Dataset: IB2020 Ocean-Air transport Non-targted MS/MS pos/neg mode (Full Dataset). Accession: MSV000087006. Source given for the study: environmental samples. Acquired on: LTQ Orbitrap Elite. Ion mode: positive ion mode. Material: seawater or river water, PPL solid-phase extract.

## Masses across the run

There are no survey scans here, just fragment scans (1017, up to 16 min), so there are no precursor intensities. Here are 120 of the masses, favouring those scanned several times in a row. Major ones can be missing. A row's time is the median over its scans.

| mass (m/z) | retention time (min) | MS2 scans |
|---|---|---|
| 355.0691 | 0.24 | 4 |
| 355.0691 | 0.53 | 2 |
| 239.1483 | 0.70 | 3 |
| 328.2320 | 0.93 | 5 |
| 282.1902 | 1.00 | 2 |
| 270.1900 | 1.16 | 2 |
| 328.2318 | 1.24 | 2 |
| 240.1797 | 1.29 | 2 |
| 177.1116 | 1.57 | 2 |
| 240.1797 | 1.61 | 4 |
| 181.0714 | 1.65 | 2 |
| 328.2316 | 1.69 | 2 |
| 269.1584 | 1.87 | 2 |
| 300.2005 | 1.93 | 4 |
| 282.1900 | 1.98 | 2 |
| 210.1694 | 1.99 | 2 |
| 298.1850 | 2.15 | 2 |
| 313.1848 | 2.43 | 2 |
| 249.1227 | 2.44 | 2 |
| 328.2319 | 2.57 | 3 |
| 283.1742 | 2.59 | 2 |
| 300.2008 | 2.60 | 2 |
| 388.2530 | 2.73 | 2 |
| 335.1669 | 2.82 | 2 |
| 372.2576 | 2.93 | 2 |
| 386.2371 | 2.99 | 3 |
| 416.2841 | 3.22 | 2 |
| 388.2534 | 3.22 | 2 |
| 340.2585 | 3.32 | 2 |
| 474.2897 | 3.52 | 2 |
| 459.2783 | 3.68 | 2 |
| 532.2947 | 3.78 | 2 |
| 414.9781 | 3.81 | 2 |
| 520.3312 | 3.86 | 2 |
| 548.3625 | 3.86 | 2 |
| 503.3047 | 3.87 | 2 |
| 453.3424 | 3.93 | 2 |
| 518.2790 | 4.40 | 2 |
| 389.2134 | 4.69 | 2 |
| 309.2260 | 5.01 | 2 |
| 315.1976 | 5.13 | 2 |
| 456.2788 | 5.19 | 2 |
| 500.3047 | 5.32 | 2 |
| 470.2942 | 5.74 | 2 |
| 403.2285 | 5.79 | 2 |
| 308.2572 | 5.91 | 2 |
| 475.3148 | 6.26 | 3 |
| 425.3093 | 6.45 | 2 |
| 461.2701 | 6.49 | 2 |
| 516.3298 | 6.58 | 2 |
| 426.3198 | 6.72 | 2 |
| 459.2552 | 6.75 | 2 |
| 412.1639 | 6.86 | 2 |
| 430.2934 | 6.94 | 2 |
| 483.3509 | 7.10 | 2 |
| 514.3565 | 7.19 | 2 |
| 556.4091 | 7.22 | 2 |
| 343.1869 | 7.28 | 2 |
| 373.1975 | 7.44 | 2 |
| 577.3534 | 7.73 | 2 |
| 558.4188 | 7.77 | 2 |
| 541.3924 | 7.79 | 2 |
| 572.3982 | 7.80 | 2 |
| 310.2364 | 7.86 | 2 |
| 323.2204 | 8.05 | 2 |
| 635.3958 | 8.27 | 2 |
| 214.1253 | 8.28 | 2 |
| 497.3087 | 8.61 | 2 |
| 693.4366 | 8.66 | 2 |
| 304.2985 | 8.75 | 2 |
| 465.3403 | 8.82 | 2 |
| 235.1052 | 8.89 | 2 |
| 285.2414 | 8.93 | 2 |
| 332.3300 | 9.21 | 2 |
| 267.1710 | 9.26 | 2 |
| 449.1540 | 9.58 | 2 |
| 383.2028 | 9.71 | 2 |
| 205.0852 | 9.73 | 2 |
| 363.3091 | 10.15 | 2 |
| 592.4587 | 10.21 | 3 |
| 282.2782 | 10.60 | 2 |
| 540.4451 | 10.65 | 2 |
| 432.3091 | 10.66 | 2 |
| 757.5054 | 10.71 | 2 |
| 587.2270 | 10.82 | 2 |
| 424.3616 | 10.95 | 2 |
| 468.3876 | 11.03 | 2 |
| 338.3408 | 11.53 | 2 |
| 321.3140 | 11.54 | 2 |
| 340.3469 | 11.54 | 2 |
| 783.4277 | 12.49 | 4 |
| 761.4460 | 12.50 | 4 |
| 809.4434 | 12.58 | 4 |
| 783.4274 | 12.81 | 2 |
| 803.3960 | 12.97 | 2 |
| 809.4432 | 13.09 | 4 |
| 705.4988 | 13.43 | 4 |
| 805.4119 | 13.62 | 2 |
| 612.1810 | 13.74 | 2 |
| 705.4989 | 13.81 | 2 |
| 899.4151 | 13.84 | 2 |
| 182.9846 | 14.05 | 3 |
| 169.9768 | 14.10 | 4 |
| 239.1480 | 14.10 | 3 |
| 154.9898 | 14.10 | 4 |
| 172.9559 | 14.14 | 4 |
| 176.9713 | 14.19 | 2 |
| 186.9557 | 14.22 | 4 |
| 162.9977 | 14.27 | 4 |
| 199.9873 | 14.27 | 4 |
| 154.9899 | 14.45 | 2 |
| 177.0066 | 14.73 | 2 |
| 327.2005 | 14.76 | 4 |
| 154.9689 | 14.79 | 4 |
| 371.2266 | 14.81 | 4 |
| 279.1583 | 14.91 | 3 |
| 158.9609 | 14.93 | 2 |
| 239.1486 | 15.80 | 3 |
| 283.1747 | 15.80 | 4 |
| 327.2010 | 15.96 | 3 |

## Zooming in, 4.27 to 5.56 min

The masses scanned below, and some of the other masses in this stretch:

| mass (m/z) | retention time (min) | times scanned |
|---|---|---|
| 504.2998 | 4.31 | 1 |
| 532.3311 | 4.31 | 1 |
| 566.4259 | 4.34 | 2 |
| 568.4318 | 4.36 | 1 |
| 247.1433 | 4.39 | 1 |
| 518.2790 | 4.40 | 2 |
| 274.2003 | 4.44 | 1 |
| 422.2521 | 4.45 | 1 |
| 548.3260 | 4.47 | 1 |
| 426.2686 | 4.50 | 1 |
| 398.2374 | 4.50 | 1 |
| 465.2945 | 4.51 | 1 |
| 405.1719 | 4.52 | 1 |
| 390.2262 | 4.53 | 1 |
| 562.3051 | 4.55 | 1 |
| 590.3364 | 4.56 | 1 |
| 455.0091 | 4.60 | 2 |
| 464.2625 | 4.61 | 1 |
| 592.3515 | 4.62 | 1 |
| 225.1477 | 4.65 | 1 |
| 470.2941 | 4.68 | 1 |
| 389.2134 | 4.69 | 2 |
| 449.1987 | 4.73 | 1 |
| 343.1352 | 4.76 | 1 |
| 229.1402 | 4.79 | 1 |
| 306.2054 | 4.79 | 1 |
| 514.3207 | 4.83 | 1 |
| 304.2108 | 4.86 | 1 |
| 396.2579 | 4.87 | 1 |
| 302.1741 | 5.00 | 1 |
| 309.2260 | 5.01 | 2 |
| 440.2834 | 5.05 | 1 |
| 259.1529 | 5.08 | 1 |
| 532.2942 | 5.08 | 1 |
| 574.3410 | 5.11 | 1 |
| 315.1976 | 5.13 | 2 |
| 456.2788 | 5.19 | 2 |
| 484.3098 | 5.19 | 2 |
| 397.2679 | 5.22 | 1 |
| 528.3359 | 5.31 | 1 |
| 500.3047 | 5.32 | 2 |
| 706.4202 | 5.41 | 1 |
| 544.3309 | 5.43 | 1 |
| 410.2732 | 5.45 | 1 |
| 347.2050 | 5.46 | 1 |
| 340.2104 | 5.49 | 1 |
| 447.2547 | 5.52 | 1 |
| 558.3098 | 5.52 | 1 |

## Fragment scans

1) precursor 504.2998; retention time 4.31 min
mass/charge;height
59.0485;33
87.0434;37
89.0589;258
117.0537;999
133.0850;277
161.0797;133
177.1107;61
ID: Likely COC(=O)COCCOCCOCCOCCOCCOCCOCCOCCOCCO (C21H42O12, [M+NH4]+). Estimated probability 0.79. Class: Carboxylic acids and derivatives.
Structure candidates for C21H42O12 [M+NH4]+, most likely first:
- 0.79 COC(=O)COCCOCCOCCOCCOCCOCCOCCOCCOCCO
- 0.21 something else
Peaks:
- 177.1107 C8H17O4+
- 161.0797 C7H13O4+
- 133.0850 C6H13O3+
- 117.0537 C5H9O3+
- 89.0589 C4H9O2+

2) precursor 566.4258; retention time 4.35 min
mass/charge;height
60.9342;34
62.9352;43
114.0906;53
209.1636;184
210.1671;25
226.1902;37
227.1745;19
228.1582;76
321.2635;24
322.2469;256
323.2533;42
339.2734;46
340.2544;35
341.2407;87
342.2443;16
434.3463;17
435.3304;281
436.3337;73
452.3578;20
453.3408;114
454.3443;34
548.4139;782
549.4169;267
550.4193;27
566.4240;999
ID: Likely formula C30H55N5O5 ([M+H]+, ion C30H56N5O5+). Estimated probability 0.85.
Structure candidates for C30H55N5O5 [M+H]+, most likely first:
- 0.45 O=C1CCCCCNC(=O)CCCCCNC(=O)CCCCCNC(=O)CCCCCNC(=O)CCCCCN1
- 0.55 something else
Peaks:
- 566.4240 C30H56N5O5+ (precursor)
- 548.4139 C30H54N5O4+ loss of H2O
- 453.3408 C24H45N4O4+ loss of C6H11NO
- 435.3304 C24H43N4O3+ loss of C6H13NO2
- 341.2407 C18H33N2O4+
- 339.2734 C18H35N4O2+
- 322.2469 C18H32N3O2+
- 228.1582 C12H22NO3+
- 226.1902 C12H24N3O+
- 209.1636 C12H21N2O+
- 114.0906 C6H12NO+

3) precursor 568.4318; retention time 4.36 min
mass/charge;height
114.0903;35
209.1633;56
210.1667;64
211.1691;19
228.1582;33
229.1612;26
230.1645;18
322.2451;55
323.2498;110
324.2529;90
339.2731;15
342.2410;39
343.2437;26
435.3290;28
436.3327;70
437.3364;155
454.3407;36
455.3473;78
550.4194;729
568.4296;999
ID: Ion formula probably C30H56N5O5+. What was isolated is the M+2 isotope of that ion.

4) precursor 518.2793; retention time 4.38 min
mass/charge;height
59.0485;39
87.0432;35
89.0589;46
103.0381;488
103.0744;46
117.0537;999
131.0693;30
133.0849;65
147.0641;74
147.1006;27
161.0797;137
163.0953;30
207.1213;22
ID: [M+NH4]+ of C21H40O13; best candidate, uncertain: COC(=O)COCCOCCOCCOCCOCCOCCOCCOCCOCC(=O)O. Estimated probability 0.67. Class: Carboxylic acids and derivatives.
Structure candidates for C21H40O13 [M+NH4]+, most likely first:
- 0.67 COC(=O)COCCOCCOCCOCCOCCOCCOCCOCCOCC(=O)O
- 0.33 something else
Peaks:
- 161.0797 C7H13O4+
- 147.0641 C6H11O4+
- 133.0849 C6H13O3+
- 117.0537 C5H9O3+
- 103.0744 C5H11O2+
- 103.0381 C4H7O3+
- 89.0589 C4H9O2+

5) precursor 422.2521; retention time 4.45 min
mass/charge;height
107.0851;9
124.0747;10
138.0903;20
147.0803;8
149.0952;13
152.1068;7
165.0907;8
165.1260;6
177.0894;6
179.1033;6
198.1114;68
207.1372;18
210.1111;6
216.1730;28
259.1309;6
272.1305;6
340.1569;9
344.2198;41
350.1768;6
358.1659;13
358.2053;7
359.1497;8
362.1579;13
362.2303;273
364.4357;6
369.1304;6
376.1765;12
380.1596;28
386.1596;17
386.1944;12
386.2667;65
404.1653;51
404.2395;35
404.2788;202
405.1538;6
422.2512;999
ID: Ion formula probably C23H36NO6+. Estimated probability 0.59.
Peaks:
- 422.2512 C23H36NO6+ (precursor)
- 404.2395 C23H34NO5+ loss of H2O
- 362.2303 C21H32NO4+ loss of C2H4O2
- 344.2198 C21H30NO3+ loss of C2H6O3
- 216.1730 C15H22N+
- 207.1372 C13H19O2+
- 198.1114 C10H16NO3+
- 149.0952 C10H13O+
- 138.0903 C8H12NO+

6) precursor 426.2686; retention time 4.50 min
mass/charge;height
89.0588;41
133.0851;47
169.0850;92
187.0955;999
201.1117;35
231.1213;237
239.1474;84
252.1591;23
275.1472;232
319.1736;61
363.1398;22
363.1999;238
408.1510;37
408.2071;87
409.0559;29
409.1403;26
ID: Ion formula probably C19H40NO9+. Another ion of the same compound would help confirm this. Estimated probability 0.53.
Peaks:
- 239.1474 C10H23O6+ loss of C9H17NO3
- 231.1213 C11H19O5+
- 187.0955 C9H15O4+
- 169.0850 C9H13O3+
- 133.0851 C6H13O3+
- 89.0588 C4H9O2+

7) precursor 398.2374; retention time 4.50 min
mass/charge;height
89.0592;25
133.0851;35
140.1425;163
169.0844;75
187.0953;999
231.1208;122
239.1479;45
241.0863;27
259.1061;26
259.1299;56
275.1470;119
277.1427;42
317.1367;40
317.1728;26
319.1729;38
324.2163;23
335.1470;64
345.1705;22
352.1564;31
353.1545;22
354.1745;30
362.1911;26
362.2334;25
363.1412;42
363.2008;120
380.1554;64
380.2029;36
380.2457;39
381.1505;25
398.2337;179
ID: Ranked ion formulas (unconfirmed): C17H36NO9+ 0.12. Fragments with one fitting formula: 140.1425 C9H18N+.

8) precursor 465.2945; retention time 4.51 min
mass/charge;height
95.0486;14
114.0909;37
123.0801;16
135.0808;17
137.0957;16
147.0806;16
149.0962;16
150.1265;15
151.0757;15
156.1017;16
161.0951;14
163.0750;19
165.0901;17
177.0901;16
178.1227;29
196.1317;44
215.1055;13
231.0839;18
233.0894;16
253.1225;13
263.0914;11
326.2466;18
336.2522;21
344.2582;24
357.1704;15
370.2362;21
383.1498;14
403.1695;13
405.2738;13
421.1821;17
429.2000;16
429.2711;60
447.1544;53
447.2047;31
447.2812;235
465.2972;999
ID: Mass differences fit 2 H2O to 429.2711. Fragments with one fitting formula: 165.0901 C10H13O2+, 150.1265 C10H16N+, 114.0909 C6H12NO+, 95.0486 C6H7O+.

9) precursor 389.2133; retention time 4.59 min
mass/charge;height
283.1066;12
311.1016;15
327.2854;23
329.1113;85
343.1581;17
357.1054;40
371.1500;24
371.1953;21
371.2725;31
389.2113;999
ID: Ion formula C17H34NaO8+; adduct and structure open. Another ion of the same compound would help confirm this.

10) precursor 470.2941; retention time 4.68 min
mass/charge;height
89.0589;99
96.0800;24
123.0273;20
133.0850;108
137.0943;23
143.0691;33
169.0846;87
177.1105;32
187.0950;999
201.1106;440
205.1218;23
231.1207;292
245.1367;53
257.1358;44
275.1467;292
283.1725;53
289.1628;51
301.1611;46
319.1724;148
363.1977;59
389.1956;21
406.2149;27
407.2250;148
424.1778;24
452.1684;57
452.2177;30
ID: Ion formula probably C21H44NO10+. Another ion of the same compound would help confirm this. Estimated probability 0.62.
Peaks:
- 407.2250 C19H35O9+
- 283.1725 C12H27O7+ loss of C9H17NO3
- 257.1358 C13H21O5+
- 245.1367 C12H21O5+
- 231.1207 C11H19O5+
- 201.1106 C10H17O4+
- 187.0950 C9H15O4+
- 169.0846 C9H13O3+
- 133.0850 C6H13O3+
- 89.0589 C4H9O2+

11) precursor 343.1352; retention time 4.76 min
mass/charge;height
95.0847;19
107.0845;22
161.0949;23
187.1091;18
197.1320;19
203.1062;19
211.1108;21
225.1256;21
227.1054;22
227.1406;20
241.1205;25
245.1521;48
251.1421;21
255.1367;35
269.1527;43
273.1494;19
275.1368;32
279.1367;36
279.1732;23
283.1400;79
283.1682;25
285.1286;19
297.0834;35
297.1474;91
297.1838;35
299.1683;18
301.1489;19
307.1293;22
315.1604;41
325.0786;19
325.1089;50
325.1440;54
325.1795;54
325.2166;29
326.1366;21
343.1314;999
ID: Fragments with one fitting formula: 107.0845 C8H11+, 95.0847 C7H11+.

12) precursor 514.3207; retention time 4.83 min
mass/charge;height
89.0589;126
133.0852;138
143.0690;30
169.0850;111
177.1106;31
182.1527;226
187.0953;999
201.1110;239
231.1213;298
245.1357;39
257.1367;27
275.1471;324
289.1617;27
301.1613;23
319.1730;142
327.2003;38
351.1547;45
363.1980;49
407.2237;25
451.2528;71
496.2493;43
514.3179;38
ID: Ion formula probably C23H48NO11+. Another ion of the same compound would help confirm this. Estimated probability 0.85.
Peaks:
- 514.3179 C23H48NO11+ (precursor)
- 275.1471 C13H23O6+
- 231.1213 C11H19O5+
- 201.1110 C10H17O4+
- 187.0953 C9H15O4+
- 182.1527 C11H20NO+
- 169.0850 C9H13O3+
- 133.0852 C6H13O3+
- 89.0589 C4H9O2+

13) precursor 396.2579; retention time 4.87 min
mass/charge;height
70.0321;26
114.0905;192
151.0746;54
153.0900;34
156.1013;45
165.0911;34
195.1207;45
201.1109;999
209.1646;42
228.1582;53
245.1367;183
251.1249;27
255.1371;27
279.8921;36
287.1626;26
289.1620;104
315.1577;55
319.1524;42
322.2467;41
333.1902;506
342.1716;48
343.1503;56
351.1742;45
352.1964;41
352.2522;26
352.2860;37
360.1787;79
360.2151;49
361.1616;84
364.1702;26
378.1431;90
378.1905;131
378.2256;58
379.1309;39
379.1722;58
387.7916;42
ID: Fragments with one fitting formula: 151.0746 C9H11O2+, 114.0905 C6H12NO+.

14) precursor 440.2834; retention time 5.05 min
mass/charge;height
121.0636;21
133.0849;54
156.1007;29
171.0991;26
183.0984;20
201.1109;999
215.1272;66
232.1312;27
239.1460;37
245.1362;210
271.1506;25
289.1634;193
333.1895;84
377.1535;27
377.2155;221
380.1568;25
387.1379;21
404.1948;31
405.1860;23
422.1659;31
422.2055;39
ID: Ion formula probably C20H42NO9+. Estimated probability 0.72.
Structure candidates for C20H38O9 [M+NH4]+, most likely first:
- 0.12 CCOCCOCCOCCOCCOCCOC(=O)CCCCCCC(=O)O (in silico)
- 0.05 CCOCCOCCOC(=O)CCCCCCC(=O)OCCOCCOCCO (in silico)
- 0.83 something else
Peaks:
- 201.1109 C10H17O4+
- 133.0849 C6H13O3+

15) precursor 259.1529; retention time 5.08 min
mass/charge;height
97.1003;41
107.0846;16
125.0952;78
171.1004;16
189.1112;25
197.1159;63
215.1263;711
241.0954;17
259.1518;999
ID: [M+H]+ of C13H22O5; a weak lead is 1,4,7-trioxacyclohexadecane-8,16-dione, O=C1CCCCCCCC(=O)OCCOCCO1 or something close to it. Estimated probability 0.51.
Structure candidates, most likely first:
- 0.35 1,4,7-trioxacyclohexadecane-8,16-dione, O=C1CCCCCCCC(=O)OCCOCCO1 as [M+H]+
- 0.05 9-[2-(2-hydroxyethoxy)ethoxy]-9-oxononanoic acid, O=C(O)CCCCCCCC(=O)OCCOCCO as [M+H-H2O]+
- 0.04 bis(2-hydroxyethyl) nonanedioate, O=C(CCCCCCCC(=O)OCCO)OCCO as [M+H-H2O]+
- 0.56 something else
Peaks:
- 259.1518 C13H23O5+ (precursor)
- 215.1263 C11H19O4+ loss of C2H4O
- 197.1159 C11H17O3+ loss of C2H6O2
- 125.0952 C8H13O+ loss of C5H10O4
- 97.1003 C7H13+ loss of C6H10O5

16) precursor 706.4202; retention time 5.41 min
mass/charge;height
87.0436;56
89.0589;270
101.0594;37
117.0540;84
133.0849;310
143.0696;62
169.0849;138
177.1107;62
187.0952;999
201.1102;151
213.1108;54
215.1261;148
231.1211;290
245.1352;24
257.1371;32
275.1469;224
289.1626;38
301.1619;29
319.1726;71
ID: Likely formula C31H60O16 ([M+NH4]+, ion C31H64NO16+). Estimated probability 0.87.
Structure candidates for C31H60O16 [M+NH4]+, most likely first:
- 0.12 O=C(O)CCCCCC(=O)OCCOCCOCCOCCOCCOCCOCCOCCOCCOCCOCCOCCO (in silico)
- 0.04 O=C(CCCCCC(=O)OCCOCCOCCOCCOCCOCCO)OCCOCCOCCOCCOCCOCCO (in silico)
- 0.84 something else
Peaks:
- 319.1726 C15H27O7+
- 275.1469 C13H23O6+
- 231.1211 C11H19O5+
- 215.1261 C11H19O4+
- 213.1108 C11H17O4+
- 201.1102 C10H17O4+
- 187.0952 C9H15O4+
- 177.1107 C8H17O4+
- 169.0849 C9H13O3+
- 143.0696 C7H11O3+
- 133.0849 C6H13O3+
- 117.0540 C5H9O3+
- 89.0589 C4H9O2+
- 87.0436 C4H7O2+

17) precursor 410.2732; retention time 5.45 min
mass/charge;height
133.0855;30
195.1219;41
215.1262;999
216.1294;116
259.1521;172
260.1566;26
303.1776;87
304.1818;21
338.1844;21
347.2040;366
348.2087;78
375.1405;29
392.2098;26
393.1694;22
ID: Ranked ion formulas (unconfirmed): C19H40NO8+ 0.26.

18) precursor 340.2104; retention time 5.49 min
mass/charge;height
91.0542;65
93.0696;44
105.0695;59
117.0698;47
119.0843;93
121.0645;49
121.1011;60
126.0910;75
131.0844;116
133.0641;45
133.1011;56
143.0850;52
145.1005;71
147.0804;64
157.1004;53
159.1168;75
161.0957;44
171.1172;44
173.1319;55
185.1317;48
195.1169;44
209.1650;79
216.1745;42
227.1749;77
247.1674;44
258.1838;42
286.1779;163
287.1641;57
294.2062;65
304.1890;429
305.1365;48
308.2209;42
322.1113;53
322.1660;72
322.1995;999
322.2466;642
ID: Likely formula C18H29NO5 ([M+H]+, ion C18H30NO5+). Estimated probability 0.80.
Peaks:
- 322.1995 C18H28NO4+ loss of H2O
- 304.1890 C18H26NO3+ loss of 2 H2O
- 286.1779 C18H24NO2+ loss of 3 H2O
- 258.1838 C17H24NO+
- 247.1674 C16H23O2+ loss of C2H7NO3
- 185.1317 C14H17+
- 173.1319 C13H17+ loss of C5H13NO5
- 161.0957 C11H13O+ loss of C7H17NO4
- 157.1004 C12H13+
- 145.1005 C11H13+ loss of C7H17NO5
- 143.0850 C11H11+
- 133.1011 C10H13+
- 133.0641 C9H9O+
- 131.0844 C10H11+
- 126.0910 C7H12NO+
- 121.1011 C9H13+
- 121.0645 C8H9O+
- 119.0843 C9H11+
- 117.0698 C9H9+
- 105.0695 C8H9+
- 93.0696 C7H9+
- 91.0542 C7H7+

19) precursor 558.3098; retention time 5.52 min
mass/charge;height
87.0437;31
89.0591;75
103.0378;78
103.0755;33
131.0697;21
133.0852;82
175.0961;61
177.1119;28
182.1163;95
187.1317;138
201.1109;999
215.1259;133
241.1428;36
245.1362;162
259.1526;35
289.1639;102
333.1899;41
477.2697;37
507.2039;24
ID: Likely formula C24H44O13 ([M+NH4]+, ion C24H48NO13+). Estimated probability 0.90.
Structure candidates for C24H44O13 [M+NH4]+, most likely first:
- 0.14 O=C(O)CCCCCCC(=O)OCCOCCOCCOCCOCCOCCOCCOCC(=O)O (in silico)
- 0.86 something else
Peaks:
- 245.1362 C12H21O5+
- 215.1259 C11H19O4+
- 201.1109 C10H17O4+
- 187.1317 C10H19O3+
- 182.1163 C10H16NO2+
- 175.0961 C8H15O4+
- 133.0852 C6H13O3+
- 103.0378 C4H7O3+
- 89.0591 C4H9O2+

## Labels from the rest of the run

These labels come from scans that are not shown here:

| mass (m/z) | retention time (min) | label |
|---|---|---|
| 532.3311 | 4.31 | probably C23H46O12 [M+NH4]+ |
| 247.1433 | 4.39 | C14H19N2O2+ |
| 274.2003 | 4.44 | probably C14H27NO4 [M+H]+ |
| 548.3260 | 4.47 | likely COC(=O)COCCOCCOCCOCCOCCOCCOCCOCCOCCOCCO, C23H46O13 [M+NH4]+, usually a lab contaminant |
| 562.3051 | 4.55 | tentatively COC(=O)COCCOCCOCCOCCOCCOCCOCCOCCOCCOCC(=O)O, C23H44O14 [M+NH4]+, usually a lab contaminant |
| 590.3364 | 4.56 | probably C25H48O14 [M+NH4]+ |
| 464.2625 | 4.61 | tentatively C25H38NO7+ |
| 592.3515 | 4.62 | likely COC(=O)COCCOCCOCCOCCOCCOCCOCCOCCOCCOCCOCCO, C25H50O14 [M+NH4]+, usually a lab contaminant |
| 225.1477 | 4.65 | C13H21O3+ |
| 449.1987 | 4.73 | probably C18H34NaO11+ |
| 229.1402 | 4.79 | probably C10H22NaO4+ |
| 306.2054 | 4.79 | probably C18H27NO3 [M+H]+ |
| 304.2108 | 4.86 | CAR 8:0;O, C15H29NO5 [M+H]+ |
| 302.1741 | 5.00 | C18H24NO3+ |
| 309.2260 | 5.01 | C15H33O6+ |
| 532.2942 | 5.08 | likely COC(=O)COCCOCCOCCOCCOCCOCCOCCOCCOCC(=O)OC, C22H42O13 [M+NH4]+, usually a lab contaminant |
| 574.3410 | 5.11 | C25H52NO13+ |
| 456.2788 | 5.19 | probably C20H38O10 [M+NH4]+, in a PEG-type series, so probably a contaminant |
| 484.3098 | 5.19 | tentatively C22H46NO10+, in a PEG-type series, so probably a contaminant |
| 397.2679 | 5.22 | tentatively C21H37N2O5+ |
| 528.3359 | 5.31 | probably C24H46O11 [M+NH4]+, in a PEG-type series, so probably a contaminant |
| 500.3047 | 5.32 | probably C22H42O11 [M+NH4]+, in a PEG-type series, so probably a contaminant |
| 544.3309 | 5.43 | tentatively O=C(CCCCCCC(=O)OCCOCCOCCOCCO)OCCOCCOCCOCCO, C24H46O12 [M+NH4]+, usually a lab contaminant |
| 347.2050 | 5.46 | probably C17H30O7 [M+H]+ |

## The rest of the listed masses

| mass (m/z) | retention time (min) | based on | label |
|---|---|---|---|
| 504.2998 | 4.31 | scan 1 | likely COC(=O)COCCOCCOCCOCCOCCOCCOCCOCCOCCO, C21H42O12 [M+NH4]+, usually a lab contaminant |
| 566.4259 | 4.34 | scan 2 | probably C30H55N5O5 [M+H]+ |
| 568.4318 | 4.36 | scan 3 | perhaps an isotope peak of C30H56N5O5+ |
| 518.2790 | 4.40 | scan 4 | tentatively COC(=O)COCCOCCOCCOCCOCCOCCOCCOCCOCC(=O)O, C21H40O13 [M+NH4]+, usually a lab contaminant |
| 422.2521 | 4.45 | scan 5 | tentatively C23H36NO6+ |
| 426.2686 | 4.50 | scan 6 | tentatively C19H40NO9+ |
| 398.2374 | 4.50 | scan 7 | no label |
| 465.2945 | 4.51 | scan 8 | no label |
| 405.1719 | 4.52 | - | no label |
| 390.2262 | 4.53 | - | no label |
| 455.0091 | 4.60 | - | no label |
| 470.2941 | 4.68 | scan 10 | tentatively C21H44NO10+ |
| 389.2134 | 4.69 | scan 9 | probably C17H34NaO8+ |
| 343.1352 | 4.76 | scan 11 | no label |
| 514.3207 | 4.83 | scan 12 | tentatively C23H48NO11+ |
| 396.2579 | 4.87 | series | probably a PEG-type polymer or detergent, in a series with steps of C2H4O |
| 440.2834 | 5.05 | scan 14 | tentatively C20H42NO9+, in a PEG-type series, so probably a contaminant |
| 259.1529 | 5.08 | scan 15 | tentatively 1,4,7-trioxacyclohexadecane-8,16-dione or an isomer, C13H22O5 [M+H]+, usually a lab contaminant |
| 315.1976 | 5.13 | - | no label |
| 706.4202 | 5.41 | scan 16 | probably C31H60O16 [M+NH4]+ |
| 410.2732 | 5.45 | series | probably a PEG-type polymer or detergent, in a series with steps of C2H4O |
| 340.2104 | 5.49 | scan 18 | probably C18H29NO5 [M+H]+ |
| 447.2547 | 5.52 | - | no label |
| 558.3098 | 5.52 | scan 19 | probably C24H44O13 [M+NH4]+ |